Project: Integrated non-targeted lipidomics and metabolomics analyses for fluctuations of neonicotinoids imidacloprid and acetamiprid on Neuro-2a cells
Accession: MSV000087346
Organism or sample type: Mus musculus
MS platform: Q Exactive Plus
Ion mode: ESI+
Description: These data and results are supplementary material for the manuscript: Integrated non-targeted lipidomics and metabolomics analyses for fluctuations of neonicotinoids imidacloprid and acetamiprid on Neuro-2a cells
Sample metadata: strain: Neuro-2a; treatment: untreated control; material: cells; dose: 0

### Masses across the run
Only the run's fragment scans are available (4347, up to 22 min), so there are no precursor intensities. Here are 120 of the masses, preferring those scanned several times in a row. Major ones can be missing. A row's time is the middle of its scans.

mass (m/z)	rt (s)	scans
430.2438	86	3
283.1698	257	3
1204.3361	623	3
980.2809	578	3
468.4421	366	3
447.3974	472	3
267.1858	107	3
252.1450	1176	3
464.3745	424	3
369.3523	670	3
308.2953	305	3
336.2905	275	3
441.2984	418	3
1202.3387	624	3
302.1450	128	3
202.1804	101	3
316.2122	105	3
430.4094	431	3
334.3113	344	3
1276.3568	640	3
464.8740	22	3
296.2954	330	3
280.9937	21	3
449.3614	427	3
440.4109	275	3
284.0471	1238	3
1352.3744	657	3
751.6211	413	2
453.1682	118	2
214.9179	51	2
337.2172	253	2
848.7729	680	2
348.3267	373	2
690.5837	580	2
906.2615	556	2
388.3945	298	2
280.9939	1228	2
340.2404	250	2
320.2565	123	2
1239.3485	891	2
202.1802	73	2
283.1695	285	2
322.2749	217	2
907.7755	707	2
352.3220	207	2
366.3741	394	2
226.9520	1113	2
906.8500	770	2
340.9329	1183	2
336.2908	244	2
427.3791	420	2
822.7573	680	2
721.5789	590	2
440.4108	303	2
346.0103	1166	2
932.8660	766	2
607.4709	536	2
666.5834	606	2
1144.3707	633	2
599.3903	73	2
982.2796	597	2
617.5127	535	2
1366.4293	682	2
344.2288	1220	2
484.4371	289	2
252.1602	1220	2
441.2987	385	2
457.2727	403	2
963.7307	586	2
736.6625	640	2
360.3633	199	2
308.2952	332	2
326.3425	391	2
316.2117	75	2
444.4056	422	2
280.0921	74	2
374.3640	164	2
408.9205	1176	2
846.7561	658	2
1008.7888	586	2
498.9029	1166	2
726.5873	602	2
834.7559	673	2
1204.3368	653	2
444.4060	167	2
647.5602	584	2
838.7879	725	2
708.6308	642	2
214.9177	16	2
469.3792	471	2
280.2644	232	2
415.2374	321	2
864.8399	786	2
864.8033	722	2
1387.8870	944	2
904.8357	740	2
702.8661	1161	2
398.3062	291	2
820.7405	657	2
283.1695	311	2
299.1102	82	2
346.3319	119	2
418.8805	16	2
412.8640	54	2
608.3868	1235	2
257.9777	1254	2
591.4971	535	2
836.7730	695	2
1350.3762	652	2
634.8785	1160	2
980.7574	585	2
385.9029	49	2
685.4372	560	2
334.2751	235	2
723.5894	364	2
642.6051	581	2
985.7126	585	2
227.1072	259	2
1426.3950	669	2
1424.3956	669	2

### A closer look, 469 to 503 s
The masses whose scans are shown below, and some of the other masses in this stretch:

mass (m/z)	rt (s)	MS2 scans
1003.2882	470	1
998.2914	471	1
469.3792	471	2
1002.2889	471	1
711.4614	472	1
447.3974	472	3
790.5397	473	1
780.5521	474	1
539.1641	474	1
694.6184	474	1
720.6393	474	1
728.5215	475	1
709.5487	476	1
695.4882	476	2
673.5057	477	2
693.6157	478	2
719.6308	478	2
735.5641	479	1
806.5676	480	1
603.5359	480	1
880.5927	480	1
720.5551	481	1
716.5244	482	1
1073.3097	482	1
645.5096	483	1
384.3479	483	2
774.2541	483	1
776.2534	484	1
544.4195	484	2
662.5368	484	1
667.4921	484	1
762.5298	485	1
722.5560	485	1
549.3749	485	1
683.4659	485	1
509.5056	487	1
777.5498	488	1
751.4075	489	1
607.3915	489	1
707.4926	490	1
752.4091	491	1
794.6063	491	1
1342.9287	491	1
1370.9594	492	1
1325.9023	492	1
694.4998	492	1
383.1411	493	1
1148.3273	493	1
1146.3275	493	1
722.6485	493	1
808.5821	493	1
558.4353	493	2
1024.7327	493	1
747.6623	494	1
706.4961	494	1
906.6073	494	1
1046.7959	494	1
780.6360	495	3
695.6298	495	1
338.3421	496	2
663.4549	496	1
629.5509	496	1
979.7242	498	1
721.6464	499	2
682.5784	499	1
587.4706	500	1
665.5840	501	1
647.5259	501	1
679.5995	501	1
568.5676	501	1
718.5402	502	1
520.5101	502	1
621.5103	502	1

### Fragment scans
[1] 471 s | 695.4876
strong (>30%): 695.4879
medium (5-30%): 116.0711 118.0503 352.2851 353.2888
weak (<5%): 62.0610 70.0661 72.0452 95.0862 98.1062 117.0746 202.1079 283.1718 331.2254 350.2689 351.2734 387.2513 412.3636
By mass alone: 118.0503 C4H8NO3+, 116.0711 C5H10NO2+, 95.0862 C7H11+, 72.0452 C3H6NO+, 70.0661 C4H8N+, 62.0610 C2H8NO+. Candidate ion formulas, none certain: C35H71N2O9S+ 0.17.

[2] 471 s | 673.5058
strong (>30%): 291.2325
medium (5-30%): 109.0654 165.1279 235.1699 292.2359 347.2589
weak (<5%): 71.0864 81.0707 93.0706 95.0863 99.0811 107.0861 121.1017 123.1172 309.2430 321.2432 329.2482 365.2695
Tentatively CCCCCc1cc(C)c(CCCCCCCCC(=O)OCC(CO)OC(=O)CCCCCCCCc2oc(CCCCC)cc2C)o1 or a related isomer (C41H68O7, [M+H]+).
Assigned peaks:
  99.0811 C6H11O+
  109.0654 C7H9O+
  165.1279 C11H17O+
  235.1699 C15H23O2+
  291.2325 C19H31O2+
  347.2589 C22H35O3+
  365.2695 C22H37O4+
Chance of each structure for C41H68O7 [M+H]+:
  CCCCCc1cc(C)c(CCCCCCCCC(=O)OCC(CO)OC(=O)CCCCCCCCc2oc(CCCCC)cc2C)o1 (0.41)
  CCCCCc1cc(C)c(CCCCCCCCC(=O)OCC(CO)OC(=O)CCCCCCCCCCc2oc(CCC)cc2C)o1 (0.04)
  other (0.55)

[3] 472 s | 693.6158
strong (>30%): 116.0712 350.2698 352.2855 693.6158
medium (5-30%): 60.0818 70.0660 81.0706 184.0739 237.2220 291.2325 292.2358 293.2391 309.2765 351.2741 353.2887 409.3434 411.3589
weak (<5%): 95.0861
Candidate ion formulas, none certain: C42H81N2O5+ 0.77. If C42H81N2O5+: fragments: 411.3589 C24H47N2O3+, 409.3434 C24H45N2O3+, 352.2855 C21H38NO3+, 350.2698 C21H36NO3+, 291.2325 C19H31O2+, 237.2220 C16H29O+, 116.0712 C5H10NO2+, 95.0861 C7H11+, 81.0706 C6H9+, 70.0660 C4H8N+, 60.0818 C3H10N+.

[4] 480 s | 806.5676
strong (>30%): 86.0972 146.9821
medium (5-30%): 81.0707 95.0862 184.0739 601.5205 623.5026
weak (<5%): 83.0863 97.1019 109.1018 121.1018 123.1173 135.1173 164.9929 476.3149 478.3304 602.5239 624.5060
Ion C44H82NNaO8P+, likely [M+Na]+ of C44H82NO8P; structure open. Class: Glycerophospholipids.
Assigned peaks:
  81.0707 C6H9+
  86.0972 C5H12N+
  95.0862 C7H11+
  109.1018 C8H13+
  146.9821 C2H5NaO4P+

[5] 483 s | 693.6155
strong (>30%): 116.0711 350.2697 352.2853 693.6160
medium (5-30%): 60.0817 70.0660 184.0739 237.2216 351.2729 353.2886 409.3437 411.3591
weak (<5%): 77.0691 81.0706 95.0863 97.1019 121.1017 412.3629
Candidate ion formulas, none certain: C42H81N2O5+ 0.80. If C42H81N2O5+: fragments: 411.3591 C24H47N2O3+, 409.3437 C24H45N2O3+, 352.2853 C21H38NO3+, 350.2697 C21H36NO3+, 237.2216 C16H29O+, 116.0711 C5H10NO2+, 70.0660 C4H8N+, 60.0817 C3H10N+.

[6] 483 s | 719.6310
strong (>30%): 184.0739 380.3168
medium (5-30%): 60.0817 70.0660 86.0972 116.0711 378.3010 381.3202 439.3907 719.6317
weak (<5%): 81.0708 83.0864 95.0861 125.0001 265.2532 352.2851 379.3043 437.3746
By mass alone: 116.0711 C5H10NO2+, 86.0972 C5H12N+, 70.0660 C4H8N+, 60.0817 C3H10N+.

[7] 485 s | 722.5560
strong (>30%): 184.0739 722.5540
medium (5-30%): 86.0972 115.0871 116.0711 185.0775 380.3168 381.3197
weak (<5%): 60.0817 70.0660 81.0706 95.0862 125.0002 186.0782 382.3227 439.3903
By mass alone: 116.0711 C5H10NO2+, 115.0871 C5H11N2O+, 86.0972 C5H12N+.

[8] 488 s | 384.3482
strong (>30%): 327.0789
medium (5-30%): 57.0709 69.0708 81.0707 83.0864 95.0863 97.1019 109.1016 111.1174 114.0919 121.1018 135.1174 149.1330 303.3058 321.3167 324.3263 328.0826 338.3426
Ion C23H46NO3+, likely [M+H]+ of C23H45NO3; structure open. A better scan would help confirm this.
Assigned peaks:
  57.0709 C4H9+
  69.0708 C5H9+
  81.0707 C6H9+
  83.0864 C6H11+
  95.0863 C7H11+
  97.1019 C7H13+
  109.1016 C8H13+
  111.1174 C8H15+
  114.0919 C6H12NO+
  121.1018 C9H13+
  135.1174 C10H15+
  149.1330 C11H17+
  303.3058 C22H39+
  321.3167 C22H41O+ loss of CH5NO2
  324.3263 C21H42NO+ loss of C2H4O2
  338.3426 C22H44NO+ loss of CH2O2

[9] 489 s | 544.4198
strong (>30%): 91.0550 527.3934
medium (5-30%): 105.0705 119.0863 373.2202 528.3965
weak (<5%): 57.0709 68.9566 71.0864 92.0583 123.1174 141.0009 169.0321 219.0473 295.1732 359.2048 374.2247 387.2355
Ion C34H58NO2S+, likely [M+NH4]+ of C34H54O2S; structure open.
Assigned peaks:
  91.0550 C7H7+
  105.0705 C8H9+
  119.0863 C9H11+
  169.0321 C8H9O2S+
  359.2048 C22H31O2S+
  373.2202 C23H33O2S+
  387.2355 C24H35O2S+
  527.3934 C34H55O2S+ loss of NH3
Chance of each structure for C34H54O2S [M+NH4]+:
  CCCCCCCCCCCc1ccc(S(=O)(=O)c2ccc(CCCCCCCCCCC)cc2)cc1 (in silico) (0.12)
  other (0.88)

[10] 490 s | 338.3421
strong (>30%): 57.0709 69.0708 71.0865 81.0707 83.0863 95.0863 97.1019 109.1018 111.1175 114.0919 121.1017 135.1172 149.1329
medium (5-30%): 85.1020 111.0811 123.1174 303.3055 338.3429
The ion is C22H44NO+.
Assigned peaks:
  57.0709 C4H9+
  69.0708 C5H9+
  71.0865 C5H11+
  81.0707 C6H9+
  83.0863 C6H11+
  85.1020 C6H13+
  95.0863 C7H11+
  97.1019 C7H13+
  109.1018 C8H13+
  111.0811 C7H11O+
  111.1175 C8H15+
  114.0919 C6H12NO+
  121.1017 C9H13+
  135.1172 C10H15+
  149.1329 C11H17+
  303.3055 C22H39+ loss of H2O + NH3
  338.3429 C22H44NO+ (precursor)

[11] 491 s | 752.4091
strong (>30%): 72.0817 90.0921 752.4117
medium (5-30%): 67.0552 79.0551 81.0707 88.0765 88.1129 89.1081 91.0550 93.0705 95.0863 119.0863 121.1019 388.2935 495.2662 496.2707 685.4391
By mass alone: 121.1019 C9H13+, 119.0863 C9H11+, 95.0863 C7H11+, 93.0705 C7H9+, 91.0550 C7H7+, 90.0921 C4H12NO+, 89.1081 C4H13N2+, 88.1129 C5H14N+, 88.0765 C4H10NO+, 81.0707 C6H9+, 79.0551 C6H7+, 72.0817 C4H10N+, 67.0552 C5H7+.

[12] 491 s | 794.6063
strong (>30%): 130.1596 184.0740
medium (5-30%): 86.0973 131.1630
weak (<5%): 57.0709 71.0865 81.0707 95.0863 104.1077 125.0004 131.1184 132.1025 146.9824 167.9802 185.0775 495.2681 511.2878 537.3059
Likely the lipid PC O-38:5 (C46H84NO7P, [M+H]+).
Assigned peaks:
  86.0973 C5H12N+
  130.1596 C8H20N+
  184.0740 C5H15NO4P+

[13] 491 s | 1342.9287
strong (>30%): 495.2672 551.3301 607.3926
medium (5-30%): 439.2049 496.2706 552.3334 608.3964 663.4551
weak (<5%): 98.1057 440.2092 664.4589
Tentative composition C84H130NO8P2+. Another ion of the same compound would help confirm this. Much of the strong signal is not assigned to this ion.

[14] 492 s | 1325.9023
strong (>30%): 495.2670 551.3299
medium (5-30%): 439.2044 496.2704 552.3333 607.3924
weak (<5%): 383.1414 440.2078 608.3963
[2M+H]+ of C42H63O4P; best candidate, uncertain: Tris(2,4-di-tert-butylphenyl)phosphate, CC(C)(C)c1ccc(OP(=O)(Oc2ccc(C(C)(C)C)cc2C(C)(C)C)Oc2ccc(C(C)(C)C)cc2C(C)(C)C)c(C(C)(C)C)c1. Another ion of the same compound would help confirm this.

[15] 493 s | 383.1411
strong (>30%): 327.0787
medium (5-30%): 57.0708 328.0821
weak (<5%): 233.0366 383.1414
Tentatively (2-tert-butylphenyl) diphenyl phosphate, CC(C)(C)c1ccccc1OP(=O)(Oc1ccccc1)Oc1ccccc1 or a related isomer (C22H23O4P, [M+H]+).
Assigned peaks:
  57.0708 C4H9+
  327.0787 C18H16O4P+ loss of C4H8
  383.1414 C22H24O4P+ (precursor)
Chance of each structure for C22H23O4P [M+H]+:
  (2-tert-butylphenyl) diphenyl phosphate, CC(C)(C)c1ccccc1OP(=O)(Oc1ccccc1)Oc1ccccc1 (0.31)
  (4-tert-butylphenyl) diphenyl phosphate, CC(C)(C)c1ccc(OP(=O)(Oc2ccccc2)Oc2ccccc2)cc1 (0.22)
  other (0.47)

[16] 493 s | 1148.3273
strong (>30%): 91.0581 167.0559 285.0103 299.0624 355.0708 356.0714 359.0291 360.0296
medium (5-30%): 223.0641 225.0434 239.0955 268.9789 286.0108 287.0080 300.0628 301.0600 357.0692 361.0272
Likely siloxane background ion.

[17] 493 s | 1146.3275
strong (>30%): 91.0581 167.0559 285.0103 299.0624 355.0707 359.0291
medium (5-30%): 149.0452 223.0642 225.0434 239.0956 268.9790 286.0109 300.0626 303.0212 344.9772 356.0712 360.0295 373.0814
Likely siloxane background ion.

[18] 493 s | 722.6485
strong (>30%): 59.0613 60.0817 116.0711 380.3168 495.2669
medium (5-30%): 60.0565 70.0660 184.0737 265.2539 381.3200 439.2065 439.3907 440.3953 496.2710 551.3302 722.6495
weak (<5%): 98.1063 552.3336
By mass alone: 116.0711 C5H10NO2+, 70.0660 C4H8N+, 60.0817 C3H10N+, 59.0613 C2H7N2+.

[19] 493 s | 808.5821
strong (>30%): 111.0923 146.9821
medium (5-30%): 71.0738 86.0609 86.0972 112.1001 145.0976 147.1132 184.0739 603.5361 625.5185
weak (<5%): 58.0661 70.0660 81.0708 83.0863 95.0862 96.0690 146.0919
By mass alone: 147.1132 C6H15N2O2+, 145.0976 C6H13N2O2+, 111.0923 C6H11N2+, 86.0972 C5H12N+, 86.0609 C4H8NO+.

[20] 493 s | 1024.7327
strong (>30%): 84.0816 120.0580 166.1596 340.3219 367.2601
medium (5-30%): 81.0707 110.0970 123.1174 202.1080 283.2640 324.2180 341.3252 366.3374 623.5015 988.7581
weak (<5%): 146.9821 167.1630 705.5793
By mass alone: 166.1596 C11H20N+, 110.0970 C7H12N+, 84.0816 C5H10N+, 81.0707 C6H9+.

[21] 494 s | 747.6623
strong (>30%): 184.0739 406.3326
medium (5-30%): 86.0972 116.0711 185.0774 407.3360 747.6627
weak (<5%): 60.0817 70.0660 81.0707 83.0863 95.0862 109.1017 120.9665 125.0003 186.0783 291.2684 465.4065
By mass alone: 116.0711 C5H10NO2+, 86.0972 C5H12N+.

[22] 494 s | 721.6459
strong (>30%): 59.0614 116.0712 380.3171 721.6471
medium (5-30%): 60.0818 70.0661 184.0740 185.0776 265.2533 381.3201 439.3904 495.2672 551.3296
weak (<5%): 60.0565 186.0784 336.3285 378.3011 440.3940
Candidate ion formulas, none certain: C44H85N2O5+ 0.76. If C44H85N2O5+: fragment formulas: 439.3904 C26H51N2O3+, 380.3171 C23H42NO3+, 265.2533 C18H33O+, 116.0712 C5H10NO2+, 70.0661 C4H8N+, 60.0818 C3H10N+, 59.0614 C2H7N2+.

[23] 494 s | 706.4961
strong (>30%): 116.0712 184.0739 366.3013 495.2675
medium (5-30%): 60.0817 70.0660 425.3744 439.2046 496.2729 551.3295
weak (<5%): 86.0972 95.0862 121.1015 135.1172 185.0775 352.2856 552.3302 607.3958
By mass alone: 116.0712 C5H10NO2+, 70.0660 C4H8N+, 60.0817 C3H10N+.

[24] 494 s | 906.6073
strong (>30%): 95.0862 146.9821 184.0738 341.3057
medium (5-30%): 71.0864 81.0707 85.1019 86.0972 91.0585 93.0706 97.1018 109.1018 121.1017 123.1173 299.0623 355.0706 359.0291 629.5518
Tentative composition C47H89NO13P+.
Assigned peaks:
  71.0864 C5H11+
  81.0707 C6H9+
  85.1019 C6H13+
  93.0706 C7H9+
  95.0862 C7H11+
  97.1018 C7H13+
  109.1018 C8H13+
  121.1017 C9H13+
  184.0738 C5H15NO4P+
  341.3057 C21H41O3+
  629.5518 C41H73O4+

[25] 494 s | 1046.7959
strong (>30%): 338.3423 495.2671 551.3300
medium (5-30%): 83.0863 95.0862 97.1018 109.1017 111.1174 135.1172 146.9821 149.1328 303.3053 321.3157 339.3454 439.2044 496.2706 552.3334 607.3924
By mass alone: 149.1328 C11H17+, 135.1172 C10H15+, 111.1174 C8H15+, 109.1017 C8H13+, 97.1018 C7H13+, 95.0862 C7H11+, 83.0863 C6H11+.

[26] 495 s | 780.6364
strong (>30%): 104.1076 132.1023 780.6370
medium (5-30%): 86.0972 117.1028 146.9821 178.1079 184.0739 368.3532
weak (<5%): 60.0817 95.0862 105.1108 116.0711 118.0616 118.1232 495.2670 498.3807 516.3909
Tentative composition C46H86NO8+.
Assigned peaks:
  86.0972 C5H12N+
  104.1076 C5H14NO+
  116.0711 C5H10NO2+
  132.1023 C6H14NO2+
  178.1079 C7H16NO4+
  368.3532 C23H46NO2+
  498.3807 C28H52NO6+
  780.6370 C46H86NO8+ (precursor)

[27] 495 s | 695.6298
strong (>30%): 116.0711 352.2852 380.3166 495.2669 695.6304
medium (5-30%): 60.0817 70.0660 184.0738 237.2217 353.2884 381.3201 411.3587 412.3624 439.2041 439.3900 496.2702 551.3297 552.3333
By mass alone: 116.0711 C5H10NO2+, 70.0660 C4H8N+, 60.0817 C3H10N+.

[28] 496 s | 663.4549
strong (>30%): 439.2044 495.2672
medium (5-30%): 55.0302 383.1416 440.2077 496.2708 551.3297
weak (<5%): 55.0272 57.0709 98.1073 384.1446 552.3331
Likely Tris(2,4-di-tert-butylphenyl)phosphate, CC(C)(C)c1ccc(OP(=O)(Oc2ccc(C(C)(C)C)cc2C(C)(C)C)Oc2ccc(C(C)(C)C)cc2C(C)(C)C)c(C(C)(C)C)c1 (C42H63O4P, [M+H]+). Class: Organic phosphoric acids and derivatives.
Assigned peaks:
  383.1416 C22H24O4P+
  439.2044 C26H32O4P+
  495.2672 C30H40O4P+
  551.3297 C34H48O4P+
Chance of each structure for C42H63O4P [M+H]+:
  Tris(2,4-di-tert-butylphenyl)phosphate, CC(C)(C)c1ccc(OP(=O)(Oc2ccc(C(C)(C)C)cc2C(C)(C)C)Oc2ccc(C(C)(C)C)cc2C(C)(C)C)c(C(C)(C)C)c1 (0.82)
  other (0.18)

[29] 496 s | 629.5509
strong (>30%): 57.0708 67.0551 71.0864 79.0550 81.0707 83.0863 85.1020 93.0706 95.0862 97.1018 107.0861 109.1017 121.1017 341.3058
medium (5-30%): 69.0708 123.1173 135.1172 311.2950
Tentative composition C41H73O4+.
Assigned peaks:
  57.0708 C4H9+
  67.0551 C5H7+
  69.0708 C5H9+
  71.0864 C5H11+
  79.0550 C6H7+
  81.0707 C6H9+
  83.0863 C6H11+
  85.1020 C6H13+
  93.0706 C7H9+
  95.0862 C7H11+
  97.1018 C7H13+
  107.0861 C8H11+
  109.1017 C8H13+
  121.1017 C9H13+
  135.1172 C10H15+
  311.2950 C20H39O2+
  341.3058 C21H41O3+

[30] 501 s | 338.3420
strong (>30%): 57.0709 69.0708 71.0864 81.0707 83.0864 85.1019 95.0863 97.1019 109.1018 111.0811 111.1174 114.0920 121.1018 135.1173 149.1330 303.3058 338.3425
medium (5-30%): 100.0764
The ion is C22H44NO+.
Assigned peaks:
  57.0709 C4H9+
  69.0708 C5H9+
  71.0864 C5H11+
  81.0707 C6H9+
  83.0864 C6H11+
  85.1019 C6H13+
  95.0863 C7H11+
  97.1019 C7H13+
  100.0764 C5H10NO+
  109.1018 C8H13+
  111.0811 C7H11O+
  111.1174 C8H15+
  114.0920 C6H12NO+
  121.1018 C9H13+
  135.1173 C10H15+
  149.1330 C11H17+
  303.3058 C22H39+ loss of H2O + NH3
  338.3425 C22H44NO+ (precursor)

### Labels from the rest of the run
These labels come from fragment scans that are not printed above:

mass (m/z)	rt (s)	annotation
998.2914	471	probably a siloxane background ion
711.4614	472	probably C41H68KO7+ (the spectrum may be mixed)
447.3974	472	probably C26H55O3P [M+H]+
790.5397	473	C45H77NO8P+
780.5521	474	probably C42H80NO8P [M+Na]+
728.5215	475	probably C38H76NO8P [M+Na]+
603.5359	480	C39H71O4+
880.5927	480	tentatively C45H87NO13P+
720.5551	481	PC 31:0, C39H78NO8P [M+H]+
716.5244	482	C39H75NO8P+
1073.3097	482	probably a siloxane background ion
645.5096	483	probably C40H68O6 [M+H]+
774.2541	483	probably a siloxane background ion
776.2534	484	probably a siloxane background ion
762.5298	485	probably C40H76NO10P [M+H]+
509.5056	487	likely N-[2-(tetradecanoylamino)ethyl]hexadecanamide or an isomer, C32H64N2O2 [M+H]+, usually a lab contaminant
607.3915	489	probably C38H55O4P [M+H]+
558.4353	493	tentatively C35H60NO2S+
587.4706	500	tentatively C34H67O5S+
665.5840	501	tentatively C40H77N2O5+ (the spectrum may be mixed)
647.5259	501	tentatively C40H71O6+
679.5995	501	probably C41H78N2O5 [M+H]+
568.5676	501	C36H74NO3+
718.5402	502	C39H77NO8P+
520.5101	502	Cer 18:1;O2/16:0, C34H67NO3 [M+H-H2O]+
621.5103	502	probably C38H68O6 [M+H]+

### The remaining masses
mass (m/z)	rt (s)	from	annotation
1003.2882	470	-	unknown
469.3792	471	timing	probably [M+Na]+ of the molecule that gives 447.3974 (C26H55O3P)
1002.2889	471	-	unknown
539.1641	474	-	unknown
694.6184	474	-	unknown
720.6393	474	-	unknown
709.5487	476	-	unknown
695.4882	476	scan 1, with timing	probably [M+Na]+ of the molecule that gives 673.5057 (C41H68O7)
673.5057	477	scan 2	tentatively CCCCCc1cc(C)c(CCCCCCCCC(=O)OCC(CO)OC(=O)CCCCCCCCc2oc(CCCCC)cc2C)o1 or an isomer, C41H68O7 [M+H]+
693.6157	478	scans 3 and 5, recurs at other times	unknown (perhaps background, or a peak's tail)
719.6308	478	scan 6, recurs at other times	unknown (perhaps background, or a peak's tail)
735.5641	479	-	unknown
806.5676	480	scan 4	probably C44H82NO8P [M+Na]+
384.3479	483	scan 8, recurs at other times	probably C23H45NO3 [M+H]+ (perhaps background, or a peak's tail)
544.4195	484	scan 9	probably C34H54O2S [M+NH4]+
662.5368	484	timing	probably [M+NH4]+ of the molecule that gives 645.5096 (C40H68O6)
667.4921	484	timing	probably [M+Na]+ of the molecule that gives 645.5096 (C40H68O6)
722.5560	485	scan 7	unknown
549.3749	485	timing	probably [M+Na]+ of the molecule that gives 544.4195 (C34H54O2S)
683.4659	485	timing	probably [M+K]+ of the molecule that gives 645.5096 (C40H68O6)
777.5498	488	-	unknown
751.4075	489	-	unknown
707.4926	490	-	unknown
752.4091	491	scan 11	unknown
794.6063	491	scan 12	likely PC O-38:5, C46H84NO7P [M+H]+
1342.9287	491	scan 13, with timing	probably [2M+NH4]+ of the molecule that gives 1325.9023 (tentatively Tris(2,4-di-tert-butylphenyl)phosphate), usually a lab contaminant
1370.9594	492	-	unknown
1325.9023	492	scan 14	tentatively Tris(2,4-di-tert-butylphenyl)phosphate, C42H63O4P [2M+H]+, usually a lab contaminant
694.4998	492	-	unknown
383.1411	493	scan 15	tentatively (2-tert-butylphenyl) diphenyl phosphate or an isomer, C22H23O4P [M+H]+, usually a lab contaminant
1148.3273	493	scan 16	probably a siloxane background ion
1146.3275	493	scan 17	probably a siloxane background ion
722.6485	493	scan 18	unknown
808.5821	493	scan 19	unknown
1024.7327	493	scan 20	unknown
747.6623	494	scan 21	unknown
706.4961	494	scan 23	unknown
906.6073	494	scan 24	tentatively C47H89NO13P+
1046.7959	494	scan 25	unknown
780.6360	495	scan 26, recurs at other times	tentatively C46H86NO8+ (perhaps background, or a peak's tail)
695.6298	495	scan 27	unknown
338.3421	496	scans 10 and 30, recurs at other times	C22H44NO+ (perhaps background, or a peak's tail)
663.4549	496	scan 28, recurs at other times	likely Tris(2,4-di-tert-butylphenyl)phosphate, C42H63O4P [M+H]+, usually a lab contaminant (perhaps background, or a peak's tail)
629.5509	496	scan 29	tentatively C41H73O4+
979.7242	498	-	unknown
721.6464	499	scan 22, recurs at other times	unknown (perhaps background, or a peak's tail)
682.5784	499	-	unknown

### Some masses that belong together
- At 472 s, 2 masses probably come from one molecule, C26H55O3P: 447.3974 [M+H]+ and 469.3792 [M+Na]+.
- At 477 s, 2 masses probably come from one molecule, tentatively CCCCCc1cc(C)c(CCCCCCCCC(=O)OCC(CO)OC(=O)CCCCCCCCc2oc(CCCCC)cc2C)o1 or an isomer (C41H68O7): 673.5057 [M+H]+ and 695.4882 [M+Na]+.
- At 483 s, 4 masses probably come from one molecule, C40H68O6: 645.5096 [M+H]+, 667.4921 [M+Na]+, 662.5368 [M+NH4]+ and 683.4659 [M+K]+.
- At 484 s, 2 masses probably come from one molecule, C34H54O2S: 544.4195 [M+NH4]+ and 549.3749 [M+Na]+.
- At 492 s, 2 masses probably come from one molecule, tentatively Tris(2,4-di-tert-butylphenyl)phosphate (C42H63O4P), usually a lab contaminant: 1325.9023 [2M+H]+ and 1342.9287 [2M+NH4]+.